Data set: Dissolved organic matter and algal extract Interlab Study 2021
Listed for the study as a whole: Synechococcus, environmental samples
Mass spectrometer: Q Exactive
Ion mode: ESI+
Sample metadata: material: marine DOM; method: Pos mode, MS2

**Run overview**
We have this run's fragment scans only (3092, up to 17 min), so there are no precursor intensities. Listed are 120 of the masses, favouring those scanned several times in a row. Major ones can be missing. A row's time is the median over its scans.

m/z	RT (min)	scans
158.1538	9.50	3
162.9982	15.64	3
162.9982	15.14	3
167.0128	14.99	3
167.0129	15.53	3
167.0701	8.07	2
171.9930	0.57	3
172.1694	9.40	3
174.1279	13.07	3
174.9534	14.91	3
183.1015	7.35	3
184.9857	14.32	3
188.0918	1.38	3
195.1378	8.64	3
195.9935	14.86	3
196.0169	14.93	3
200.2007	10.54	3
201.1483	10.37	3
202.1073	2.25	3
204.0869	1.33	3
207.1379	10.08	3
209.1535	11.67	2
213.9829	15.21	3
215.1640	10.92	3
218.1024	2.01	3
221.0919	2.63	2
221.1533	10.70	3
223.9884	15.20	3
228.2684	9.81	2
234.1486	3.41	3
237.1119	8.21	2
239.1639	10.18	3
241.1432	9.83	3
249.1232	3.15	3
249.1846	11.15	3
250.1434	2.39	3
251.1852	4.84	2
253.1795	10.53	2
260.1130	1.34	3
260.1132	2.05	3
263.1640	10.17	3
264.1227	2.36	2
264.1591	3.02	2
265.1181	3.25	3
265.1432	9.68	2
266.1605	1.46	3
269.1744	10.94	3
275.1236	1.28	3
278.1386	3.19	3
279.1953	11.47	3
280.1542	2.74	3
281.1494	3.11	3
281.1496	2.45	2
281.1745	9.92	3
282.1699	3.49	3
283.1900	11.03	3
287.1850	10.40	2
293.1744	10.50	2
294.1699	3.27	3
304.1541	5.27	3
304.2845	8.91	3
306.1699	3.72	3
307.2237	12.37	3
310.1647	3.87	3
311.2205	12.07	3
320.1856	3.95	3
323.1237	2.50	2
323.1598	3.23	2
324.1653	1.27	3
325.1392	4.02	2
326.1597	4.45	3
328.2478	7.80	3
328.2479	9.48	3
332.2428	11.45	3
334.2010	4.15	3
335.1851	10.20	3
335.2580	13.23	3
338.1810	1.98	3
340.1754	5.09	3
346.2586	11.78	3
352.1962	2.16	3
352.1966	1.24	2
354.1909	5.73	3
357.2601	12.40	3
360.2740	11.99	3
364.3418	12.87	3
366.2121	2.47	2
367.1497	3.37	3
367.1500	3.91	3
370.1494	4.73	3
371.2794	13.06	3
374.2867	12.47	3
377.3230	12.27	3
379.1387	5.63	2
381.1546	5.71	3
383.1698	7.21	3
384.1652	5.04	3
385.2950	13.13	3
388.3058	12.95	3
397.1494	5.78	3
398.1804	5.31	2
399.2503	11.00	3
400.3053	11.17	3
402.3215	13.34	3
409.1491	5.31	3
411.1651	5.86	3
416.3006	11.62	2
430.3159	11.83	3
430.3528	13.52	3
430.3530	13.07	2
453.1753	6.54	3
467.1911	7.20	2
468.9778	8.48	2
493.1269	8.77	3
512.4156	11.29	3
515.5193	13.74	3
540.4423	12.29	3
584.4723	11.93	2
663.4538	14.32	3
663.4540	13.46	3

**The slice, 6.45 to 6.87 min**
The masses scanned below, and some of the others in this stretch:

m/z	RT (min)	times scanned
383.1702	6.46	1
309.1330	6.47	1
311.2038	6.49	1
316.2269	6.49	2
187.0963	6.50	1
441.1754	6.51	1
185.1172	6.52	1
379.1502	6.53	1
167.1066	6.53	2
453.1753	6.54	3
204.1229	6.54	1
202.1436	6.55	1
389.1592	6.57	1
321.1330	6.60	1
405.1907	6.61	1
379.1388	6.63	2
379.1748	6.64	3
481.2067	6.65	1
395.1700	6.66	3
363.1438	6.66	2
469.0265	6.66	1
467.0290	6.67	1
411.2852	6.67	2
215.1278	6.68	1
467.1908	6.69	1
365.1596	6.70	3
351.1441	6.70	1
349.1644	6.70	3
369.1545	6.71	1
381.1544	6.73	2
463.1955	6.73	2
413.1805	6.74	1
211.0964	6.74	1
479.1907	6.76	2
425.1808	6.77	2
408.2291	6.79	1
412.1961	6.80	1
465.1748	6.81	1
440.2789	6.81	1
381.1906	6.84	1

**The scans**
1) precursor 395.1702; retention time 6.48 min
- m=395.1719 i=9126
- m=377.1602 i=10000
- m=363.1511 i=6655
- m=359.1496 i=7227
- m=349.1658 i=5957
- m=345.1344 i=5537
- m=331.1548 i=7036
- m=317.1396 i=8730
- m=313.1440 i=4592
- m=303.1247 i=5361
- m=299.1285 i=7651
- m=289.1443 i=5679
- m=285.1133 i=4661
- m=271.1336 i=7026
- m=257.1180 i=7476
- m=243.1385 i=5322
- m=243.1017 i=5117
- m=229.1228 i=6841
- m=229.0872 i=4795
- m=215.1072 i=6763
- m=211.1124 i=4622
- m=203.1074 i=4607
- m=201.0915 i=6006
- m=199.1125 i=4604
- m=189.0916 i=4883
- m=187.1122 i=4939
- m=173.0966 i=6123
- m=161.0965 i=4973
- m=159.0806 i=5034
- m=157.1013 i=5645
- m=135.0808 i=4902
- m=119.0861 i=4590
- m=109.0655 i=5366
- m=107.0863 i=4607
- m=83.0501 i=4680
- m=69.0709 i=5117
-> C20H27O8+; most likely C20H26O8 as [M+H]+. No structure assigned.
Fragment ions:
  395.1719 C20H27O8+ (precursor)
  377.1602 C20H25O7+ (H2O lost)
  359.1496 C20H23O6+ (2 H2O lost)
  349.1658 C19H25O6+ (CH2O2 lost)
  345.1344 C19H21O6+
  331.1548 C19H23O5+ (CH2O2 + H2O lost)
  317.1396 C18H21O5+ (C2H6O3 lost)
  313.1440 C19H21O4+
  303.1247 C17H19O5+ (C3H8O3 lost)
  299.1285 C18H19O4+
  289.1443 C17H21O4+
  285.1133 C17H17O4+
  271.1336 C17H19O3+
  257.1180 C16H17O3+
  243.1385 C16H19O2+
  243.1017 C15H15O3+
  229.1228 C15H17O2+
  229.0872 C14H13O3+
  215.1072 C14H15O2+
  211.1124 C15H15O+
  203.1074 C13H15O2+
  201.0915 C13H13O2+
  199.1125 C14H15O+
  189.0916 C12H13O2+
  187.1122 C13H15O+
  173.0966 C12H13O+
  161.0965 C11H13O+
  159.0806 C11H11O+
  157.1013 C12H13+
  119.0861 C9H11+
  109.0655 C7H9O+
  107.0863 C8H11+
  83.0501 C5H7O+
  69.0709 C5H9+

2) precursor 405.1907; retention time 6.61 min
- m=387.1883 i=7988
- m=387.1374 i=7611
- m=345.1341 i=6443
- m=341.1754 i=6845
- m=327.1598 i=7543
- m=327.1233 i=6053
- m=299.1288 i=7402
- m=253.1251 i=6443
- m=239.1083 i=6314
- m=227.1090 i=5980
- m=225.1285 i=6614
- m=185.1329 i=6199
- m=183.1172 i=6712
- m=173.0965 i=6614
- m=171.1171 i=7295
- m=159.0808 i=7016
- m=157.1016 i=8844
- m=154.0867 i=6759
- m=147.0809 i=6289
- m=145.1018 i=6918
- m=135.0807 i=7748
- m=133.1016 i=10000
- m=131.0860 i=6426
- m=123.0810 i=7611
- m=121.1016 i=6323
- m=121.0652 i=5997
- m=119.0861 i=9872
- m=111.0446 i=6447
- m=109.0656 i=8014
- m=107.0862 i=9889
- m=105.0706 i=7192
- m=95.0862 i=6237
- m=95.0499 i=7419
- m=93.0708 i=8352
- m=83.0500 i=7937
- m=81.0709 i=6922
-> C22H29O7+; most likely C22H28O7 as [M+H]+. No structure assigned.
Fragment ions:
  345.1341 C19H21O6+ (C3H8O lost)
  341.1754 C21H25O4+ (CH2O2 + H2O lost)
  327.1598 C20H23O4+ (C2H6O3 lost)
  327.1233 C19H19O5+
  299.1288 C18H19O4+
  239.1083 C16H15O2+
  225.1285 C16H17O+
  185.1329 C14H17+
  183.1172 C14H15+
  173.0965 C12H13O+
  171.1171 C13H15+
  159.0808 C11H11O+
  157.1016 C12H13+
  147.0809 C10H11O+
  131.0860 C10H11+
  121.0652 C8H9O+
  119.0861 C9H11+
  111.0446 C6H7O2+
  109.0656 C7H9O+
  107.0862 C8H11+
  105.0706 C8H9+
  95.0862 C7H11+
  95.0499 C6H7O+
  93.0708 C7H9+
  83.0500 C5H7O+
  81.0709 C6H9+

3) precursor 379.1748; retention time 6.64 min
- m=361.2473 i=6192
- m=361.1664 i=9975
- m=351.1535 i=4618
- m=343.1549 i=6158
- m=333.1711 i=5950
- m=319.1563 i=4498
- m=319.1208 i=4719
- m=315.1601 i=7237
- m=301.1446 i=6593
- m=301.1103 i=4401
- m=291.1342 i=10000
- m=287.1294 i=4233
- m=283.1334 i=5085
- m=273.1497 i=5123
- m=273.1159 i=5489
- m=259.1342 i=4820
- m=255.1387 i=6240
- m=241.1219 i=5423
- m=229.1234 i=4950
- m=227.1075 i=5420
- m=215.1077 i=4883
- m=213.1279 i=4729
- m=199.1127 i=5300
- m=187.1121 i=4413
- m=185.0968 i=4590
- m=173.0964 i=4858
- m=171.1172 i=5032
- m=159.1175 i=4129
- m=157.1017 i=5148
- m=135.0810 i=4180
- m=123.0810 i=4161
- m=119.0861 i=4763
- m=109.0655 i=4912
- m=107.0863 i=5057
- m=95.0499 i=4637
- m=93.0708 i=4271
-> C20H27O7+; most likely C20H26O7 as [M+H]+. No structure assigned.
Fragment ions:
  361.1664 C20H25O6+ (H2O lost)
  343.1549 C20H23O5+ (2 H2O lost)
  333.1711 C19H25O5+ (CH2O2 lost)
  319.1563 C18H23O5+ (C2H4O2 lost)
  315.1601 C19H23O4+ (CH2O2 + H2O lost)
  301.1446 C18H21O4+ (C2H6O3 lost)
  287.1294 C17H19O4+ (C3H8O3 lost)
  283.1334 C18H19O3+
  273.1497 C17H21O3+
  259.1342 C16H19O3+
  255.1387 C17H19O2+
  229.1234 C15H17O2+
  227.1075 C15H15O2+
  215.1077 C14H15O2+
  213.1279 C15H17O+
  199.1127 C14H15O+
  187.1121 C13H15O+
  185.0968 C13H13O+
  173.0964 C12H13O+
  171.1172 C13H15+
  159.1175 C12H15+
  157.1017 C12H13+
  119.0861 C9H11+
  109.0655 C7H9O+
  107.0863 C8H11+
  95.0499 C6H7O+
  93.0708 C7H9+

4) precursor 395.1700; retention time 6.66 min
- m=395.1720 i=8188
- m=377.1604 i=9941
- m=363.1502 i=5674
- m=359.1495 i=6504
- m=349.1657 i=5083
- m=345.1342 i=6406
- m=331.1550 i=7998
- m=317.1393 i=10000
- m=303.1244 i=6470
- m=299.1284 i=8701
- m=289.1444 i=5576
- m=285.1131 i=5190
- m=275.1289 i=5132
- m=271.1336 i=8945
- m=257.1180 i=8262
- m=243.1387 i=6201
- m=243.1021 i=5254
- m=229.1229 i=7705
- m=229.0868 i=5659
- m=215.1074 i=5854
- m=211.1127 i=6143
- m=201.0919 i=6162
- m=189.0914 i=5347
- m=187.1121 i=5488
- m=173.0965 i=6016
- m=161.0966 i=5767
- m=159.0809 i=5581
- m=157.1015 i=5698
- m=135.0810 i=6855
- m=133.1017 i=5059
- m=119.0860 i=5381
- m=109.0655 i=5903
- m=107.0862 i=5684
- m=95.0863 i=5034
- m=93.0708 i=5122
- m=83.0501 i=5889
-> C20H27O8+; most likely C20H26O8 as [M+H]+. No structure assigned.
Fragment ions:
  395.1720 C20H27O8+ (precursor)
  377.1604 C20H25O7+ (H2O lost)
  359.1495 C20H23O6+ (2 H2O lost)
  349.1657 C19H25O6+ (CH2O2 lost)
  345.1342 C19H21O6+
  331.1550 C19H23O5+ (CH2O2 + H2O lost)
  317.1393 C18H21O5+ (C2H6O3 lost)
  303.1244 C17H19O5+ (C3H8O3 lost)
  299.1284 C18H19O4+
  289.1444 C17H21O4+
  285.1131 C17H17O4+
  275.1289 C16H19O4+
  271.1336 C17H19O3+
  257.1180 C16H17O3+
  243.1387 C16H19O2+
  243.1021 C15H15O3+
  229.1229 C15H17O2+
  229.0868 C14H13O3+
  215.1074 C14H15O2+
  211.1127 C15H15O+
  201.0919 C13H13O2+
  189.0914 C12H13O2+
  187.1121 C13H15O+
  173.0965 C12H13O+
  161.0966 C11H13O+
  159.0809 C11H11O+
  157.1015 C12H13+
  119.0860 C9H11+
  109.0655 C7H9O+
  107.0862 C8H11+
  95.0863 C7H11+
  93.0708 C7H9+
  83.0501 C5H7O+

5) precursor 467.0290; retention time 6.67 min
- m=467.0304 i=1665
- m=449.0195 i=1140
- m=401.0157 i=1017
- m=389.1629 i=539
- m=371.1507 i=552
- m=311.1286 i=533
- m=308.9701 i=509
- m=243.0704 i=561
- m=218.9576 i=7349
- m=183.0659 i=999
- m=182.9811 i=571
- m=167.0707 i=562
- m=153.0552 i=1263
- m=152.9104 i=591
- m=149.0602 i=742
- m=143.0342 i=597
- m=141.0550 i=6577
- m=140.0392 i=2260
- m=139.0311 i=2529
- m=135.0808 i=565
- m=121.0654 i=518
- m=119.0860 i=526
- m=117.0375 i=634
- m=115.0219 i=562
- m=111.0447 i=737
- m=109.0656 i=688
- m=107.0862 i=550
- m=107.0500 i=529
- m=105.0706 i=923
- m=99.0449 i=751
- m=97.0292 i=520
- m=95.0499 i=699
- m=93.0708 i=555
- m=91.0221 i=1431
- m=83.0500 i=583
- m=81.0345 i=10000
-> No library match. No formula scored well. Neutral losses: H2O to 449.0195. Low-mass fragments fit 153.0552 C8H9O3+, 121.0654 C8H9O+, 119.0860 C9H11+, 111.0447 C6H7O2+, 109.0656 C7H9O+, 107.0862 C8H11+, 107.0500 C7H7O+, 105.0706 C8H9+, 99.0449 C5H7O2+, 97.0292 C5H5O2+, 95.0499 C6H7O+, 93.0708 C7H9+, 83.0500 C5H7O+, 81.0345 C5H5O+.

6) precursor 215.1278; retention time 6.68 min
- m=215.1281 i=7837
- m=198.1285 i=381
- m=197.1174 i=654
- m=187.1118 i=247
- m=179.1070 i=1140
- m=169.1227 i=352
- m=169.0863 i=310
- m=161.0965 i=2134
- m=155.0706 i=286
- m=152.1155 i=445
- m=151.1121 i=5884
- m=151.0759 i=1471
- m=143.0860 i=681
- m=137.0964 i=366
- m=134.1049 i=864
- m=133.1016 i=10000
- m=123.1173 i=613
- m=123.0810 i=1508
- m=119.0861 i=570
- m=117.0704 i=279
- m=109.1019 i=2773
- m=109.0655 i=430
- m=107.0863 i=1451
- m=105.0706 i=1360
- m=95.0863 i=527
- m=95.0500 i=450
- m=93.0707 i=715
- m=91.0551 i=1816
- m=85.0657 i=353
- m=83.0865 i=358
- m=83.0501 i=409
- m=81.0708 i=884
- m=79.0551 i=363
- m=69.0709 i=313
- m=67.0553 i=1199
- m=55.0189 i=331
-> Tentatively the lipid FA 11:2;O2 (C11H18O4, [M+H]+).
Fragment ions:
  215.1281 C11H19O4+ (precursor)
  197.1174 C11H17O3+ (H2O lost)
  179.1070 C11H15O2+ (2 H2O lost)
  161.0965 C11H13O+ (3 H2O lost)
  151.1121 C10H15O+ (CH2O2 + H2O lost)
  151.0759 C9H11O2+
  143.0860 C11H11+
  123.1173 C9H15+ (C2H4O4 lost)
  119.0861 C9H11+
  109.1019 C8H13+
  109.0655 C7H9O+
  107.0863 C8H11+
  105.0706 C8H9+
  95.0863 C7H11+
  95.0500 C6H7O+
  93.0707 C7H9+
  91.0551 C7H7+
  83.0501 C5H7O+
  81.0708 C6H9+
  67.0553 C5H7+

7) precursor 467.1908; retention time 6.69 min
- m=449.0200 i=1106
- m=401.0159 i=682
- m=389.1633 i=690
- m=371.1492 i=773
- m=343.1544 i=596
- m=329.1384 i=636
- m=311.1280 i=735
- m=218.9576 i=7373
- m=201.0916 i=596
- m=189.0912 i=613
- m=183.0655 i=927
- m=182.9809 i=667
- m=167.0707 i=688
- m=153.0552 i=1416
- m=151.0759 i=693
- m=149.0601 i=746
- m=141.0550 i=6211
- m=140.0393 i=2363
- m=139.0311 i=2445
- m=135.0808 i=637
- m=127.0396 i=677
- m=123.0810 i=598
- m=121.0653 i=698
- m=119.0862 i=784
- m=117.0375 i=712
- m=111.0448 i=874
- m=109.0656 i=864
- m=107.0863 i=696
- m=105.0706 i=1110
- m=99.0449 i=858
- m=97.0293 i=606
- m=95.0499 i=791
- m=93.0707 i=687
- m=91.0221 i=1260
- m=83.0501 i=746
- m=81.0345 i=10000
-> C23H31O10+; most likely C23H30O10 as [M+H]+. No structure assigned. A better scan would help confirm this.
Fragment ions:
  371.1492 C21H23O6+
  343.1544 C20H23O5+
  201.0916 C13H13O2+
  189.0912 C12H13O2+
  183.0655 C9H11O4+
  167.0707 C9H11O3+
  153.0552 C8H9O3+
  151.0759 C9H11O2+
  149.0601 C9H9O2+
  141.0550 C7H9O3+
  127.0396 C6H7O3+
  121.0653 C8H9O+
  119.0862 C9H11+
  111.0448 C6H7O2+
  109.0656 C7H9O+
  107.0863 C8H11+
  105.0706 C8H9+
  99.0449 C5H7O2+
  97.0293 C5H5O2+
  95.0499 C6H7O+
  93.0707 C7H9+
  83.0501 C5H7O+
  81.0345 C5H5O+

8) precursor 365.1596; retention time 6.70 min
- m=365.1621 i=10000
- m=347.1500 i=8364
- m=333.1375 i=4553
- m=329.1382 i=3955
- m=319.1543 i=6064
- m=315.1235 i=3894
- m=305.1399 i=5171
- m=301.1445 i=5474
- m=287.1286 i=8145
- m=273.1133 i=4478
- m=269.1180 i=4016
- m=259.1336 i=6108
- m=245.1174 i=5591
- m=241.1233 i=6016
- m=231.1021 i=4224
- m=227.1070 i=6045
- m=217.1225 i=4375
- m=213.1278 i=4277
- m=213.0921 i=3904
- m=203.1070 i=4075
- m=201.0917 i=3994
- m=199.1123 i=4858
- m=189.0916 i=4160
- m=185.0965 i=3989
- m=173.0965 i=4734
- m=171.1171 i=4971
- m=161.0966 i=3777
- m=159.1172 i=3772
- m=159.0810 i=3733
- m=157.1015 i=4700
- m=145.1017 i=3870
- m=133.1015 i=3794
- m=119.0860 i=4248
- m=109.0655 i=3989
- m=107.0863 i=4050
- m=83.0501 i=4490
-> Ion formula C19H25O7+; adduct and structure open.
Fragment ions:
  365.1621 C19H25O7+ (precursor)
  347.1500 C19H23O6+ (H2O lost)
  319.1543 C18H23O5+ (CH2O2 lost)
  315.1235 C18H19O5+
  305.1399 C17H21O5+ (C2H4O2 lost)
  301.1445 C18H21O4+ (CH2O2 + H2O lost)
  287.1286 C17H19O4+ (C2H6O3 lost)
  273.1133 C16H17O4+ (C3H8O3 lost)
  269.1180 C17H17O3+
  259.1336 C16H19O3+
  245.1174 C15H17O3+
  241.1233 C16H17O2+
  231.1021 C14H15O3+
  227.1070 C15H15O2+
  217.1225 C14H17O2+
  213.1278 C15H17O+
  213.0921 C14H13O2+
  203.1070 C13H15O2+
  201.0917 C13H13O2+
  199.1123 C14H15O+
  189.0916 C12H13O2+
  185.0965 C13H13O+
  173.0965 C12H13O+
  171.1171 C13H15+
  161.0966 C11H13O+
  159.1172 C12H15+
  159.0810 C11H11O+
  157.1015 C12H13+
  119.0860 C9H11+
  109.0655 C7H9O+
  107.0863 C8H11+
  83.0501 C5H7O+

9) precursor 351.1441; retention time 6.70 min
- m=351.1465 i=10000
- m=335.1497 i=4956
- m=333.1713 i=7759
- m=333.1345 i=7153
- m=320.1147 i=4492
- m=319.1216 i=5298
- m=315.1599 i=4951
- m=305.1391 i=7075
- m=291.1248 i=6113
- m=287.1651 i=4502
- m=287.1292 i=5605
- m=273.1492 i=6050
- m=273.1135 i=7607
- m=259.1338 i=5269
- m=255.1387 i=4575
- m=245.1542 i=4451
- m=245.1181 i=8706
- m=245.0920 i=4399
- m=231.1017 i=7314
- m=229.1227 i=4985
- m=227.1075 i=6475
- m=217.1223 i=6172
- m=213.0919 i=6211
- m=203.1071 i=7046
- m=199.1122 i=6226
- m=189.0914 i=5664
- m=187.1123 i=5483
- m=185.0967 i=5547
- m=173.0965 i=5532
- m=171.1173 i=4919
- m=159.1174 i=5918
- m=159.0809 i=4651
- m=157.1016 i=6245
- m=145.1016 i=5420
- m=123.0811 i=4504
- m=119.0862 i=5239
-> Ion formula C18H23O7+; adduct and structure open.
Fragment ions:
  351.1465 C18H23O7+ (precursor)
  333.1345 C18H21O6+ (H2O lost)
  305.1391 C17H21O5+ (CH2O2 lost)
  291.1248 C16H19O5+ (C2H4O2 lost)
  287.1292 C17H19O4+ (CH2O2 + H2O lost)
  273.1492 C17H21O3+ (CH2O4 lost)
  273.1135 C16H17O4+ (C2H6O3 lost)
  259.1338 C16H19O3+ (C2H4O4 lost)
  255.1387 C17H19O2+ (CH4O5 lost)
  245.1542 C16H21O2+
  245.1181 C15H17O3+
  231.1017 C14H15O3+
  229.1227 C15H17O2+
  227.1075 C15H15O2+
  217.1223 C14H17O2+
  213.0919 C14H13O2+
  203.1071 C13H15O2+
  199.1122 C14H15O+
  189.0914 C12H13O2+
  187.1123 C13H15O+
  185.0967 C13H13O+
  173.0965 C12H13O+
  171.1173 C13H15+
  159.1174 C12H15+
  159.0809 C11H11O+
  157.1016 C12H13+
  119.0862 C9H11+

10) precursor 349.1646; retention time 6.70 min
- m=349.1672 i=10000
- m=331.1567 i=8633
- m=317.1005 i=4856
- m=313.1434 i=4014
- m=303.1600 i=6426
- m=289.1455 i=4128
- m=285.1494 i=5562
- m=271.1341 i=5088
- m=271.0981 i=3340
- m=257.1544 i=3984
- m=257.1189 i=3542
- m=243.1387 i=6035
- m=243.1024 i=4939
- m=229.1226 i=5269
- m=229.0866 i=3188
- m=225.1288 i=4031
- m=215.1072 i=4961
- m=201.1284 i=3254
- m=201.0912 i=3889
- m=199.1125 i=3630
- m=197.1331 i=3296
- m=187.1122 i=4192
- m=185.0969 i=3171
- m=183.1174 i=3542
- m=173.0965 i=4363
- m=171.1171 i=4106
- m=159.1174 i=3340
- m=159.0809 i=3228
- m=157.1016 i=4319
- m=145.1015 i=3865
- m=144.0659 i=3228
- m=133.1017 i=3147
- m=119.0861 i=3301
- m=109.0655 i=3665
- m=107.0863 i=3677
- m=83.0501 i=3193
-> Ion formula C19H25O6+; adduct and structure open. Possibly formed in the source.
Fragment ions:
  349.1672 C19H25O6+ (precursor)
  331.1567 C19H23O5+ (H2O lost)
  303.1600 C18H23O4+ (CH2O2 lost)
  289.1455 C17H21O4+ (C2H4O2 lost)
  285.1494 C18H21O3+ (CH2O2 + H2O lost)
  271.1341 C17H19O3+ (C2H6O3 lost)
  271.0981 C16H15O4+
  257.1544 C17H21O2+ (C2H4O4 lost)
  257.1189 C16H17O3+ (C3H8O3 lost)
  243.1387 C16H19O2+
  243.1024 C15H15O3+
  229.1226 C15H17O2+
  229.0866 C14H13O3+
  225.1288 C16H17O+
  215.1072 C14H15O2+
  201.1284 C14H17O+
  201.0912 C13H13O2+
  199.1125 C14H15O+
  197.1331 C15H17+
  187.1122 C13H15O+
  185.0969 C13H13O+
  183.1174 C14H15+
  173.0965 C12H13O+
  171.1171 C13H15+
  159.1174 C12H15+
  159.0809 C11H11O+
  157.1016 C12H13+
  119.0861 C9H11+
  109.0655 C7H9O+
  107.0863 C8H11+
  83.0501 C5H7O+

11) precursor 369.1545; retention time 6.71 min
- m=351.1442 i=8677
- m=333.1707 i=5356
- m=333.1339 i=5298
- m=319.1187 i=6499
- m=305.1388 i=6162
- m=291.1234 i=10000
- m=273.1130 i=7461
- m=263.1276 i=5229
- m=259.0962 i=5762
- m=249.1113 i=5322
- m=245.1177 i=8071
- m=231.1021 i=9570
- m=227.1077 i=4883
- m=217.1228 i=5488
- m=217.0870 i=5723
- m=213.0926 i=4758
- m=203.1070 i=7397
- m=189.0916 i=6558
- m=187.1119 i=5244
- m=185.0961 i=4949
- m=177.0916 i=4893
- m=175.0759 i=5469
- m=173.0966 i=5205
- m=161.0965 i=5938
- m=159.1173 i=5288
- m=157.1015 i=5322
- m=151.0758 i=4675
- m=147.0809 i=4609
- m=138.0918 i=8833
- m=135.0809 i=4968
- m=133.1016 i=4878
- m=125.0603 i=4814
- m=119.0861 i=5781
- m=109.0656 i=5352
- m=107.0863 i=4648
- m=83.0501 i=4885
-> C18H25O8+; most likely C18H24O8 as [M+H]+. No structure assigned.
Fragment ions:
  351.1442 C18H23O7+ (H2O lost)
  333.1339 C18H21O6+ (2 H2O lost)
  319.1187 C17H19O6+
  305.1388 C17H21O5+ (CH2O2 + H2O lost)
  291.1234 C16H19O5+ (C2H6O3 lost)
  273.1130 C16H17O4+
  245.1177 C15H17O3+
  231.1021 C14H15O3+
  227.1077 C15H15O2+
  217.1228 C14H17O2+
  217.0870 C13H13O3+
  203.1070 C13H15O2+
  189.0916 C12H13O2+
  187.1119 C13H15O+
  185.0961 C13H13O+
  177.0916 C11H13O2+
  175.0759 C11H11O2+
  173.0966 C12H13O+
  161.0965 C11H13O+
  159.1173 C12H15+
  157.1015 C12H13+
  151.0758 C9H11O2+
  147.0809 C10H11O+
  125.0603 C7H9O2+
  119.0861 C9H11+
  109.0656 C7H9O+
  107.0863 C8H11+
  83.0501 C5H7O+

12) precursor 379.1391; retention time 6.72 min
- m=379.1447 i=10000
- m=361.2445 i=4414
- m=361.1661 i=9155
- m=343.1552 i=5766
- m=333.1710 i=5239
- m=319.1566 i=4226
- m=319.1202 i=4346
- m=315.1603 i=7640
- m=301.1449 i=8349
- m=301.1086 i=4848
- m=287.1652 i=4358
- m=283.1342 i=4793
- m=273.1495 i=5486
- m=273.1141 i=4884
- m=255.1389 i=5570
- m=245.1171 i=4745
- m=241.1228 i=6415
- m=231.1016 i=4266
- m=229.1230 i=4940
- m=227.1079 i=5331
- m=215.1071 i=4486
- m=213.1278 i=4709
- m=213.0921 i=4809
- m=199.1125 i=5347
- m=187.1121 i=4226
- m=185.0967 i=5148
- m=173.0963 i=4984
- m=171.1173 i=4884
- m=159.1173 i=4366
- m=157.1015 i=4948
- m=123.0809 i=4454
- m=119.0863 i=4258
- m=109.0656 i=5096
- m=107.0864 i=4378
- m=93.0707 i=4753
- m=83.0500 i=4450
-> Reads as calcium adduct ion (CaC14H26N3O5Na+).

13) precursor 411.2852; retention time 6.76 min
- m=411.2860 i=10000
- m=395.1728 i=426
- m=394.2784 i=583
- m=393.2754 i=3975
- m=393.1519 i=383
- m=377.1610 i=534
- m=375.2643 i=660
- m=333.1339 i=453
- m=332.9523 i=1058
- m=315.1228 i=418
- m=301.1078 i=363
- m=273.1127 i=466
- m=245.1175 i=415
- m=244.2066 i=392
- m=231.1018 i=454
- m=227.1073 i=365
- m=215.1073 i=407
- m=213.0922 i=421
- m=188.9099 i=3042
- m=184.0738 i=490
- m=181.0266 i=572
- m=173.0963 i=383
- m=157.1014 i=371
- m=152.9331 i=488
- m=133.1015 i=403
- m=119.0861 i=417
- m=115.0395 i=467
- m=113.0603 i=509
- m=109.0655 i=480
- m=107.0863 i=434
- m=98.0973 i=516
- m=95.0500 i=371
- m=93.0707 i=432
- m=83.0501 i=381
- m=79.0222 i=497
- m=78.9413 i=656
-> Ion formula probably C22H39N2O5+. A better scan would help confirm this.

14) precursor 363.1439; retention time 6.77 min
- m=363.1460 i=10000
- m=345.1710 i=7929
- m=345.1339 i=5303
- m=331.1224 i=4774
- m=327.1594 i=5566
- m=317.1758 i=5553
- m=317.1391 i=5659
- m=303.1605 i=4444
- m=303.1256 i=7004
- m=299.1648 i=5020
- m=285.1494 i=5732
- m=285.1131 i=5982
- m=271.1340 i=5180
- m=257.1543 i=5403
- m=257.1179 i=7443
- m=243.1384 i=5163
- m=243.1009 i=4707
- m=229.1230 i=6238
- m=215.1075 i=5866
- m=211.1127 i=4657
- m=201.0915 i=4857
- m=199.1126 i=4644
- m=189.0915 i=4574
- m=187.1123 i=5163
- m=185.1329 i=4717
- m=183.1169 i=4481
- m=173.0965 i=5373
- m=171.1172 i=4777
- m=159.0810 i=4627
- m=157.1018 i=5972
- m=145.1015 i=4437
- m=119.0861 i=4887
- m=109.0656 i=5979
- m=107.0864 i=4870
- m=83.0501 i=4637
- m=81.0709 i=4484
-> C19H23O7+; most likely C19H22O7 as [M+H]+. No structure assigned.
Ranked candidates for C19H22O7 [M+H]+:
  Nagilactone C, CC(C)c1oc(=O)cc2c1C(O)C1OC(=O)C3(C)C(O)C4OC4C2(C)C13 (12%)
  CC1C(=O)OC2CC34C5OC(=O)C3(OC3OC(=O)C(C)C34C(C)C5C)C21 (4%)
  something else (84%)
Fragment ions:
  363.1460 C19H23O7+ (precursor)
  345.1339 C19H21O6+ (H2O lost)
  317.1391 C18H21O5+ (CH2O2 lost)
  285.1494 C18H21O3+ (CH2O4 lost)
  285.1131 C17H17O4+ (C2H6O3 lost)
  271.1340 C17H19O3+ (C2H4O4 lost)
  257.1543 C17H21O2+
  257.1179 C16H17O3+
  243.1384 C16H19O2+
  229.1230 C15H17O2+
  215.1075 C14H15O2+
  211.1127 C15H15O+
  201.0915 C13H13O2+
  199.1126 C14H15O+
  189.0915 C12H13O2+
  187.1123 C13H15O+
  185.1329 C14H17+
  183.1169 C14H15+
  173.0965 C12H13O+
  171.1172 C13H15+
  159.0810 C11H11O+
  157.1018 C12H13+
  119.0861 C9H11+
  109.0656 C7H9O+
  107.0864 C8H11+
  83.0501 C5H7O+
  81.0709 C6H9+

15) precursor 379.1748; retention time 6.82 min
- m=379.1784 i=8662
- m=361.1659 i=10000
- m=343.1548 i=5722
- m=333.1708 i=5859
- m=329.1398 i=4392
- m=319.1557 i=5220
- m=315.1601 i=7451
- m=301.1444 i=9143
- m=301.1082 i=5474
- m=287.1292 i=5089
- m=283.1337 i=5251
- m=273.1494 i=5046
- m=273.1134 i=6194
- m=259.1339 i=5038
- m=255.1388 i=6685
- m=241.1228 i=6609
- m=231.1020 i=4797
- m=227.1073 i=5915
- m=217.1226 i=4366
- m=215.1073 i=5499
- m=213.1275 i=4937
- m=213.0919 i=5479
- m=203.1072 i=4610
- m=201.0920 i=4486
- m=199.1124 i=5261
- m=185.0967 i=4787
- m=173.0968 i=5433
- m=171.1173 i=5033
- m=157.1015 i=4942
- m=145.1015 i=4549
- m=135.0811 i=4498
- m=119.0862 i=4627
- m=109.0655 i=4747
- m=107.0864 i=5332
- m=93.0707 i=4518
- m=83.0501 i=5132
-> C20H27O7+; most likely C20H26O7 as [M+H]+. No structure assigned.
Fragment ions:
  379.1784 C20H27O7+ (precursor)
  361.1659 C20H25O6+ (H2O lost)
  343.1548 C20H23O5+ (2 H2O lost)
  333.1708 C19H25O5+ (CH2O2 lost)
  329.1398 C19H21O5+
  319.1557 C18H23O5+ (C2H4O2 lost)
  315.1601 C19H23O4+ (CH2O2 + H2O lost)
  301.1444 C18H21O4+ (C2H6O3 lost)
  301.1082 C17H17O5+
  287.1292 C17H19O4+ (C3H8O3 lost)
  283.1337 C18H19O3+
  273.1494 C17H21O3+
  273.1134 C16H17O4+
  259.1339 C16H19O3+
  255.1388 C17H19O2+
  241.1228 C16H17O2+
  231.1020 C14H15O3+
  227.1073 C15H15O2+
  217.1226 C14H17O2+
  215.1073 C14H15O2+
  213.1275 C15H17O+
  213.0919 C14H13O2+
  203.1072 C13H15O2+
  201.0920 C13H13O2+
  199.1124 C14H15O+
  185.0967 C13H13O+
  173.0968 C12H13O+
  171.1173 C13H15+
  157.1015 C12H13+
  119.0862 C9H11+
  109.0655 C7H9O+
  107.0864 C8H11+
  93.0707 C7H9+
  83.0501 C5H7O+

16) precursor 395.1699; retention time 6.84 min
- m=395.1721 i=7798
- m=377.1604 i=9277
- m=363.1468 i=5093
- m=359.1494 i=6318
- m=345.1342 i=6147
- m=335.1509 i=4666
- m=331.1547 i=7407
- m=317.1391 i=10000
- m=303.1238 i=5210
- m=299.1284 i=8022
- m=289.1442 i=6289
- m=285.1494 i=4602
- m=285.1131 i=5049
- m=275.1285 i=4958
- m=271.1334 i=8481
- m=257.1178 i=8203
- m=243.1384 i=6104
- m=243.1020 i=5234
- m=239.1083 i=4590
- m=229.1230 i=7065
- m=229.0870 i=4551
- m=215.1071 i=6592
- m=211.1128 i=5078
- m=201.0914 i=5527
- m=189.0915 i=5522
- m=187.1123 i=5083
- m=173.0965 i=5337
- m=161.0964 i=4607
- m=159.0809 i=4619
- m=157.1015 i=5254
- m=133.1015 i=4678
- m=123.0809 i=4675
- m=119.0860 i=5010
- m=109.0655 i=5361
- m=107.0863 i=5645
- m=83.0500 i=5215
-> Ion formula C20H27O8+; adduct and structure open.
Fragment ions:
  395.1721 C20H27O8+ (precursor)
  377.1604 C20H25O7+ (H2O lost)
  363.1468 C19H23O7+ (CH4O lost)
  359.1494 C20H23O6+ (2 H2O lost)
  345.1342 C19H21O6+
  335.1509 C18H23O6+ (C2H4O2 lost)
  331.1547 C19H23O5+ (CH2O2 + H2O lost)
  317.1391 C18H21O5+ (C2H6O3 lost)
  303.1238 C17H19O5+ (C3H8O3 lost)
  299.1284 C18H19O4+
  289.1442 C17H21O4+
  285.1494 C18H21O3+
  285.1131 C17H17O4+
  275.1285 C16H19O4+
  271.1334 C17H19O3+
  257.1178 C16H17O3+
  243.1384 C16H19O2+
  243.1020 C15H15O3+
  229.1230 C15H17O2+
  229.0870 C14H13O3+
  215.1071 C14H15O2+
  211.1128 C15H15O+
  201.0914 C13H13O2+
  189.0915 C12H13O2+
  187.1123 C13H15O+
  173.0965 C12H13O+
  161.0964 C11H13O+
  159.0809 C11H11O+
  157.1015 C12H13+
  119.0860 C9H11+
  109.0655 C7H9O+
  107.0863 C8H11+
  83.0500 C5H7O+

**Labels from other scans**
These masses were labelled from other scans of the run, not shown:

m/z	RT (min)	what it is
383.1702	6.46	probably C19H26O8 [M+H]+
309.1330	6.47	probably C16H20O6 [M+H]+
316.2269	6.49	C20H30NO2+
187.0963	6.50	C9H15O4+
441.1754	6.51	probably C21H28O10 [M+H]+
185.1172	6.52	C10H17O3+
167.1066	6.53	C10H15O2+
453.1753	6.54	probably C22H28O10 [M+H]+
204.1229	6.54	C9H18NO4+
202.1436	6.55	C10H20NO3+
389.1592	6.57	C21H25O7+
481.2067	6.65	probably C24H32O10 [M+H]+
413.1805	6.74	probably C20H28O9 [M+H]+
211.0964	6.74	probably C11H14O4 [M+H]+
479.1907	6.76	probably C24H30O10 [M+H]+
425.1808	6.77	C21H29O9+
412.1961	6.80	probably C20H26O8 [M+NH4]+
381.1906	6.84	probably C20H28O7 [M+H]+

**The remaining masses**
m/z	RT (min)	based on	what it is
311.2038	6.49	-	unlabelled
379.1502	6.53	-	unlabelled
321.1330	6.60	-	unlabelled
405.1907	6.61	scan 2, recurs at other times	probably C22H28O7 [M+H]+ (perhaps background, or a peak's tail)
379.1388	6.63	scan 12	probably a calcium adduct ion
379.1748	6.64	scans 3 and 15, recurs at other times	probably C20H26O7 [M+H]+ (perhaps background, or a peak's tail)
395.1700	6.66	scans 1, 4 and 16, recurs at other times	probably C20H26O8 [M+H]+ (perhaps background, or a peak's tail)
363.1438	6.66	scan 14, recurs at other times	probably C19H22O7 [M+H]+ (perhaps background, or a peak's tail)
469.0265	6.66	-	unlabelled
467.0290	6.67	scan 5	unlabelled
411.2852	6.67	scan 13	tentatively C22H39N2O5+
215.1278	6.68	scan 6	tentatively FA 11:2;O2, C11H18O4 [M+H]+
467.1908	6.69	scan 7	probably C23H30O10 [M+H]+
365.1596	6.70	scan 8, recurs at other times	C19H25O7+ (perhaps background, or a peak's tail)
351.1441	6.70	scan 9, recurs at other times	C18H23O7+ (perhaps background, or a peak's tail)
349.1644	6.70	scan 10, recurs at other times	C19H25O6+ (perhaps background, or a peak's tail)
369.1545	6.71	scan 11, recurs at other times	probably C18H24O8 [M+H]+ (perhaps background, or a peak's tail)
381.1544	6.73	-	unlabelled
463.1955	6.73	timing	probably [M+H-H2O]+ of the molecule that gives 481.2067 (C24H32O10)
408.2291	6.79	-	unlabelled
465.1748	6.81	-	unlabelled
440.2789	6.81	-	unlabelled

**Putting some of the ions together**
- At 6.65 min, 2 masses probably come from one molecule, C24H32O10: 481.2067 [M+H]+ and 463.1955 [M+H-H2O]+.